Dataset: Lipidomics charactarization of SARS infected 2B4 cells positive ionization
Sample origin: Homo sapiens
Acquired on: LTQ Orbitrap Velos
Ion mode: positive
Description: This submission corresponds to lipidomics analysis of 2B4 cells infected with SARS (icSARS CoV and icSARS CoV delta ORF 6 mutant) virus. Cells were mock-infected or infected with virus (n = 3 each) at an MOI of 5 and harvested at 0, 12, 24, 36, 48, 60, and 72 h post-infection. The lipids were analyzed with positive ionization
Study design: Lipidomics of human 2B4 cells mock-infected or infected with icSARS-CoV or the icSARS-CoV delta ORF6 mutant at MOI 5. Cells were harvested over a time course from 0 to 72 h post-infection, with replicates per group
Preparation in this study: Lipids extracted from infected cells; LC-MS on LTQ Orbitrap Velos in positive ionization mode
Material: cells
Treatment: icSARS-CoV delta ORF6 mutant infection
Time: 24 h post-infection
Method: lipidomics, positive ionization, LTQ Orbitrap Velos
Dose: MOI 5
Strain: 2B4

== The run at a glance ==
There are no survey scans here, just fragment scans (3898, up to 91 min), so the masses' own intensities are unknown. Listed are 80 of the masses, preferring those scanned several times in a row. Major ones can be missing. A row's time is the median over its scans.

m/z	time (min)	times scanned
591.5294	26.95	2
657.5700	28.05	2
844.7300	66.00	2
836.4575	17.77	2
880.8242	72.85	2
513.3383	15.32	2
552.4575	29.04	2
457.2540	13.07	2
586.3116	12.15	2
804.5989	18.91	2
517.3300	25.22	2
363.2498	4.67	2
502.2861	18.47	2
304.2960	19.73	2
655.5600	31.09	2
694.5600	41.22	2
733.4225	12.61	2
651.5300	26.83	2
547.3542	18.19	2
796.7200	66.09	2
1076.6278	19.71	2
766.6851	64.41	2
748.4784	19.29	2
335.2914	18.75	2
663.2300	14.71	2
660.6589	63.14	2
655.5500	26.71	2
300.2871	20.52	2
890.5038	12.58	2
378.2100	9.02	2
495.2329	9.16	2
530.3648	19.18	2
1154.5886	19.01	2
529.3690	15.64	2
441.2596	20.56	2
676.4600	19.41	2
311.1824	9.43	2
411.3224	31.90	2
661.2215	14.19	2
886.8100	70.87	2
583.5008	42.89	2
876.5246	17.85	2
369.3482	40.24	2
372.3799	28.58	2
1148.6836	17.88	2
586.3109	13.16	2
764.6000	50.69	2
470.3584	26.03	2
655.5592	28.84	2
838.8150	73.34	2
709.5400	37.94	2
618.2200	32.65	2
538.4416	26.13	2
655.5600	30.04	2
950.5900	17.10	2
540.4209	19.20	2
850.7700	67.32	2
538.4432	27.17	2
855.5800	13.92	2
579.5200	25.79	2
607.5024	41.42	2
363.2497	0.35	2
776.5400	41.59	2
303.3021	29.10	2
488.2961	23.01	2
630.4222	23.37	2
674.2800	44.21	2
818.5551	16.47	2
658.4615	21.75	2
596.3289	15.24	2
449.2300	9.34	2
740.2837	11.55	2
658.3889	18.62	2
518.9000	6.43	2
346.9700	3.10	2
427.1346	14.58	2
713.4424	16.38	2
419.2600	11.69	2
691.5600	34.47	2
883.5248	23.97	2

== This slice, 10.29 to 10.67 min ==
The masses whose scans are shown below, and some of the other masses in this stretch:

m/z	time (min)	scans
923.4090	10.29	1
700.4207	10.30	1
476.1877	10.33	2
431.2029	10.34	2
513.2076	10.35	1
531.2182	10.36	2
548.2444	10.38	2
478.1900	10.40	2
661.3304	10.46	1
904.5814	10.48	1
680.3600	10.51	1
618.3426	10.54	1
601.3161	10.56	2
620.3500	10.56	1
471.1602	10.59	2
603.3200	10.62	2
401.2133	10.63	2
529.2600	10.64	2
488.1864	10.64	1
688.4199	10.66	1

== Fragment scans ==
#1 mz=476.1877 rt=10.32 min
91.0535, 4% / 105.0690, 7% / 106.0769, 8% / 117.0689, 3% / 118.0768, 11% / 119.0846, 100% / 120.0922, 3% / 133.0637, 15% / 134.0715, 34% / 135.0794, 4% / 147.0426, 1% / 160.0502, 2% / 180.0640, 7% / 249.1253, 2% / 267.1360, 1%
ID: Tentative composition C24H30NO9+. A better scan would help confirm this.
Peak assignments:
  105.0690 C8H9+
  118.0768 C9H10+•
  119.0846 C9H11+
  133.0637 C9H9O+
  134.0715 C9H10O+•
  180.0640 C9H10NO3+

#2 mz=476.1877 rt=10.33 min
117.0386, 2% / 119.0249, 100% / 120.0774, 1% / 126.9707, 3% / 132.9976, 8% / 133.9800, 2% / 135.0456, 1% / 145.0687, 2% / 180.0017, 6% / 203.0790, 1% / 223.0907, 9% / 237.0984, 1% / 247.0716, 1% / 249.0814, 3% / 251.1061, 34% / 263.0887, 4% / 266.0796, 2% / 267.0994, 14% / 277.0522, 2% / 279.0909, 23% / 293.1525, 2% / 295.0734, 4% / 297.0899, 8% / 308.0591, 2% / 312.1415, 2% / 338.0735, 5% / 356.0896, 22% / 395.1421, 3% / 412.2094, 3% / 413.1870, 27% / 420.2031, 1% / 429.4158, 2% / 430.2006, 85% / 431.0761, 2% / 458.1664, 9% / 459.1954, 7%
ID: Tentative composition C24H30NO9+. A better scan would help confirm this.

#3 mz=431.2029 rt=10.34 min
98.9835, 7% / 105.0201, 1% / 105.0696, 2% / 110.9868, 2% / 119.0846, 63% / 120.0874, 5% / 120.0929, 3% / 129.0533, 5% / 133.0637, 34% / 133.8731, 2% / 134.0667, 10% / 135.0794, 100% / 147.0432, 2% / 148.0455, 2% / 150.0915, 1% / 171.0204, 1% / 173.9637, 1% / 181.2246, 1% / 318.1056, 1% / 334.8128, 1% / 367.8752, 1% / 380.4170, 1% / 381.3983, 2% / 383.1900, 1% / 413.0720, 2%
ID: The ion is C24H31O7+. A better scan would help confirm this.
Peak assignments:
  119.0846 C9H11+
  129.0533 C6H9O3+
  133.0637 C9H9O+
  135.0794 C9H11O+

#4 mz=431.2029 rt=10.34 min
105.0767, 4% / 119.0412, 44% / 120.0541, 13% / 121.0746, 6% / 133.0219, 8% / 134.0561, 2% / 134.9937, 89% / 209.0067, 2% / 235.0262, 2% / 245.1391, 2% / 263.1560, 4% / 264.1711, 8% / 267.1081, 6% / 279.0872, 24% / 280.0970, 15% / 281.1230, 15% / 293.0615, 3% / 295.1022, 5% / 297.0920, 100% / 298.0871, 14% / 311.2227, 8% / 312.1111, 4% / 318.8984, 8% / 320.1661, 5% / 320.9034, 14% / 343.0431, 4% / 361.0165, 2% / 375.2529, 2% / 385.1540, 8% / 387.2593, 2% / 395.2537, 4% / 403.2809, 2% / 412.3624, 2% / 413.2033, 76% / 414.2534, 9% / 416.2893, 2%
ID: The ion is C24H31O7+. A better scan would help confirm this. Much of the strong signal is not assigned to this ion.

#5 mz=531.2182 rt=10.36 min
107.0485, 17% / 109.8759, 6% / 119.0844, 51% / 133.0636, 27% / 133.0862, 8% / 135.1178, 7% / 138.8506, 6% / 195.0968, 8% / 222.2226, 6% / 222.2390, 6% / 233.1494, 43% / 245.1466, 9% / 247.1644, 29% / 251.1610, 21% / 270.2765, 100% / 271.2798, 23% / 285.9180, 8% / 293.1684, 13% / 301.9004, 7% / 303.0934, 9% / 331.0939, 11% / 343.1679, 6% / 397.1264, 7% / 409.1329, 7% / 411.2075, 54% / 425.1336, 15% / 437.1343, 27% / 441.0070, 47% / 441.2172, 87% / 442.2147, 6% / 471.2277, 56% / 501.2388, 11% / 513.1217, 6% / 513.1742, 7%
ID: Fragments with one fitting formula: 119.0844 C9H11+, 107.0485 C7H7O+.

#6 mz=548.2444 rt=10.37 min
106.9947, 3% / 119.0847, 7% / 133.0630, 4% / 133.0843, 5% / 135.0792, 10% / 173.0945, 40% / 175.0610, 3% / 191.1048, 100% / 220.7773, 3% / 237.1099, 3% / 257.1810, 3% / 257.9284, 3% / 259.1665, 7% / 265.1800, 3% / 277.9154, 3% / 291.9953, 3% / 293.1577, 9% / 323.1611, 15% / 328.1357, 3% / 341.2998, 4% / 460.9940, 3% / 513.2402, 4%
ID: Candidate ion formulas, none certain: C28H38NO10+ 0.70. If C28H38NO10+: peaks explained: 323.1611 C21H23O3+, 293.1577 C13H25O7+, 259.1665 C17H23O2+, 191.1048 C12H15O2+, 173.0945 C12H13O+, 135.0792 C9H11O+, 133.0843 C6H13O3+, 119.0847 C9H11+.

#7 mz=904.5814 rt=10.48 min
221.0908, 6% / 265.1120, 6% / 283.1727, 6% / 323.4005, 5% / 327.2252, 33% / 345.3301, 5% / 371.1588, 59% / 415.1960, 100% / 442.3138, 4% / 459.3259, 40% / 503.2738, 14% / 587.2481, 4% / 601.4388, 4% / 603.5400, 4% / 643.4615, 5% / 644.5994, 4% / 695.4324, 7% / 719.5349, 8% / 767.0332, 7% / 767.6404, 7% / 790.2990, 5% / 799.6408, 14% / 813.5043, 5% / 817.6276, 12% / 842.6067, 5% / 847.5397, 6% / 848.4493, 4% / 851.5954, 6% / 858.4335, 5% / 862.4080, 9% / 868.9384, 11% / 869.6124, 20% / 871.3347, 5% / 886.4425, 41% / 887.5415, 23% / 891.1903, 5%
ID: Tentative composition C47H87NO13P+. A better scan would help confirm this.

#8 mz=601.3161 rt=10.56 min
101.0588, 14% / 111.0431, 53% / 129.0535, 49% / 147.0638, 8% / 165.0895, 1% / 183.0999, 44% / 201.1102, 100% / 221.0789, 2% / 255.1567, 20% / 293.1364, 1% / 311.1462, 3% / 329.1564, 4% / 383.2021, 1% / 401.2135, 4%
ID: [M+H]+ of C30H48O12; probably (AA-BD)3 cyclic, O=C1CCCCC(=O)OCCCCOC(=O)CCCCC(=O)OCCCCOC(=O)CCCCC(=O)OCCCCO1 or a near isomer. Class: Carboxylic acids and derivatives.
Peak assignments:
  101.0588 C5H9O2+
  111.0431 C6H7O2+
  129.0535 C6H9O3+
  147.0638 C6H11O4+
  183.0999 C10H15O3+
  201.1102 C10H17O4+
  255.1567 C14H23O4+
  401.2135 C20H33O8+
Ranked candidates for C30H48O12 [M+H]+:
  0.40 (AA-BD)3 cyclic, O=C1CCCCC(=O)OCCCCOC(=O)CCCCC(=O)OCCCCOC(=O)CCCCC(=O)OCCCCO1
  0.60 none of these

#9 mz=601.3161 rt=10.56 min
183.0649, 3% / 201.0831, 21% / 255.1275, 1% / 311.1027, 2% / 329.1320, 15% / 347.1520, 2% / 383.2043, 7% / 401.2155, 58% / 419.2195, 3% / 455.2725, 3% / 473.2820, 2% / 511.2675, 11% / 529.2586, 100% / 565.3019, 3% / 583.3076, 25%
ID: Likely (AA-BD)3 cyclic, O=C1CCCCC(=O)OCCCCOC(=O)CCCCC(=O)OCCCCOC(=O)CCCCC(=O)OCCCCO1 (C30H48O12, [M+H]+). A better scan would help confirm this.
Peak assignments:
  383.2043 C20H31O7+
  529.2586 C26H41O11+ loss of C4H8O
  583.3076 C30H47O11+ loss of H2O
Ranked candidates for C30H48O12 [M+H]+:
  0.75 (AA-BD)3 cyclic, O=C1CCCCC(=O)OCCCCOC(=O)CCCCC(=O)OCCCCOC(=O)CCCCC(=O)OCCCCO1
  0.25 none of these

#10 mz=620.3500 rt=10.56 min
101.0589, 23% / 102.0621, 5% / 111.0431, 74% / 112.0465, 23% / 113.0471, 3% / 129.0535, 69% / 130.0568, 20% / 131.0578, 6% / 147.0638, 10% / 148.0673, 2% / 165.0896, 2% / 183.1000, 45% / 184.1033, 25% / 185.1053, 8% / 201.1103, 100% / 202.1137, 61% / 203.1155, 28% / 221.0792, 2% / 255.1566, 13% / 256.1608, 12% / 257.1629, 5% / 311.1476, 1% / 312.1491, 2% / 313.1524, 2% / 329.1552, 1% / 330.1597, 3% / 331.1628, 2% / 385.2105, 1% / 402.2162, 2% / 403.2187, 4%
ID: [M+NH4]+ of C30H48O12; best candidate, uncertain: (AA-BD)3 cyclic, O=C1CCCCC(=O)OCCCCOC(=O)CCCCC(=O)OCCCCOC(=O)CCCCC(=O)OCCCCO1. The selected precursor is its M+2 isotope peak.

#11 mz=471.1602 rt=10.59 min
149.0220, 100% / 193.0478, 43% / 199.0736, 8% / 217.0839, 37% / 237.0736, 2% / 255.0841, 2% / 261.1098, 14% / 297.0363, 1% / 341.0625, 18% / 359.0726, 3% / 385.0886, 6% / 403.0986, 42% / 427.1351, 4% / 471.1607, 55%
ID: The ion is C25H27O9+. This ion alone may not settle the call.
Peak assignments:
  149.0220 C8H5O3+
  193.0478 C10H9O4+
  199.0736 C13H11O2+
  217.0839 C13H13O3+
  261.1098 C15H17O4+
  341.0625 C18H13O7+
  385.0886 C20H17O8+ loss of C5H10O
  403.0986 C20H19O9+ loss of C5H8
  427.1351 C23H23O8+ loss of C2H4O
  471.1607 C25H27O9+ precursor

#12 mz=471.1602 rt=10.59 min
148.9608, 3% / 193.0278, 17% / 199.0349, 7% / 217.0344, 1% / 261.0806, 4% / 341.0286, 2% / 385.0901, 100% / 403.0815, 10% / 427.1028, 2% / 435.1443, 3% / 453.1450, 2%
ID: Tentative composition C25H27O9+. This ion alone may not settle the call.

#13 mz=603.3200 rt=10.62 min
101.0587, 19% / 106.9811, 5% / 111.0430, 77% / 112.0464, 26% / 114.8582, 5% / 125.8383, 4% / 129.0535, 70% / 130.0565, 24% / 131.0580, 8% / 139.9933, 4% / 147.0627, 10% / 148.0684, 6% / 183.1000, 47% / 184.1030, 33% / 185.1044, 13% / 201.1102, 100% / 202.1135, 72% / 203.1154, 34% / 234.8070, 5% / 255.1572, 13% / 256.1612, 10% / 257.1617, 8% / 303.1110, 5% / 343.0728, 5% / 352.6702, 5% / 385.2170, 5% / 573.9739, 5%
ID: Fragments with one fitting formula: 129.0535 C6H9O3+, 111.0430 C6H7O2+, 101.0587 C5H9O2+.

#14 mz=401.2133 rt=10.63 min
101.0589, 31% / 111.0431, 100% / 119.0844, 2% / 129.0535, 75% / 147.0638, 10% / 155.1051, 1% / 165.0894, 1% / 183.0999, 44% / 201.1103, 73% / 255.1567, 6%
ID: The ion is C20H33O8+.
Peak assignments:
  101.0589 C5H9O2+
  111.0431 C6H7O2+
  129.0535 C6H9O3+
  147.0638 C6H11O4+
  183.0999 C10H15O3+
  201.1103 C10H17O4+
  255.1567 C14H23O4+

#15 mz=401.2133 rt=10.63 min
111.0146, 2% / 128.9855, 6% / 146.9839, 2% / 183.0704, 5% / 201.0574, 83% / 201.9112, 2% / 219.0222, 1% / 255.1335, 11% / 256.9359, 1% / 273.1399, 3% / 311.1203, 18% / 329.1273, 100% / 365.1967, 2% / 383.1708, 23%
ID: The ion is C20H33O8+. A better scan would help confirm this. Much of the strong signal is not assigned to this ion.

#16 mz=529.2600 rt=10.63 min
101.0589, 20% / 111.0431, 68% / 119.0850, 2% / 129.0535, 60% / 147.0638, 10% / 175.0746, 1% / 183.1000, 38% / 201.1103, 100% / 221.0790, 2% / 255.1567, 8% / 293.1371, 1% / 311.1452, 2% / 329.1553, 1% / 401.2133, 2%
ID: Formula only (level 4): ion C26H41O11+; adduct uncertain.
Peak assignments:
  101.0589 C5H9O2+
  111.0431 C6H7O2+
  129.0535 C6H9O3+
  147.0638 C6H11O4+
  183.1000 C10H15O3+
  201.1103 C10H17O4+
  255.1567 C14H23O4+

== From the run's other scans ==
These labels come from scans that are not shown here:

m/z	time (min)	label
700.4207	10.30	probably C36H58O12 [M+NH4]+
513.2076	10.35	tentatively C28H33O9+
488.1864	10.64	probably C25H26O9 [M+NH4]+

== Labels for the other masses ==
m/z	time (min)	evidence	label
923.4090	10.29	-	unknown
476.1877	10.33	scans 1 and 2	tentatively C24H30NO9+
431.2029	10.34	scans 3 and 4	probably C24H31O7+
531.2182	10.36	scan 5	unknown
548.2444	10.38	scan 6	unknown
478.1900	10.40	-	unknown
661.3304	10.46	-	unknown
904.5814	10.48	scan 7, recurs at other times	tentatively C47H87NO13P+ (perhaps background, or a peak's tail)
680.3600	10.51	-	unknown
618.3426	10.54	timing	probably [M+NH4]+ of the molecule that gives 601.3161 (likely (AA-BD)3 cyclic or an isomer), usually a lab contaminant
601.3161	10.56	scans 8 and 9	likely (AA-BD)3 cyclic or an isomer, C30H48O12 [M+H]+, usually a lab contaminant
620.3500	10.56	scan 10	perhaps an isotope peak of C30H52NO12+
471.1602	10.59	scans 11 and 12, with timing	probably [M+H]+ of the molecule that gives 488.1864 (C25H26O9)
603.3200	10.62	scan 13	unknown
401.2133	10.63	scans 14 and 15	C20H33O8+
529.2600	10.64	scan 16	C26H41O11+
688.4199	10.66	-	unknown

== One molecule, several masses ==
- At 10.56 min, 2 masses probably come from one molecule, likely (AA-BD)3 cyclic or an isomer (C30H48O12), usually a lab contaminant: 601.3161 [M+H]+ and 618.3426 [M+NH4]+.
- At 10.64 min, 2 masses probably come from one molecule, C25H26O9: 488.1864 [M+NH4]+ and 471.1602 [M+H]+.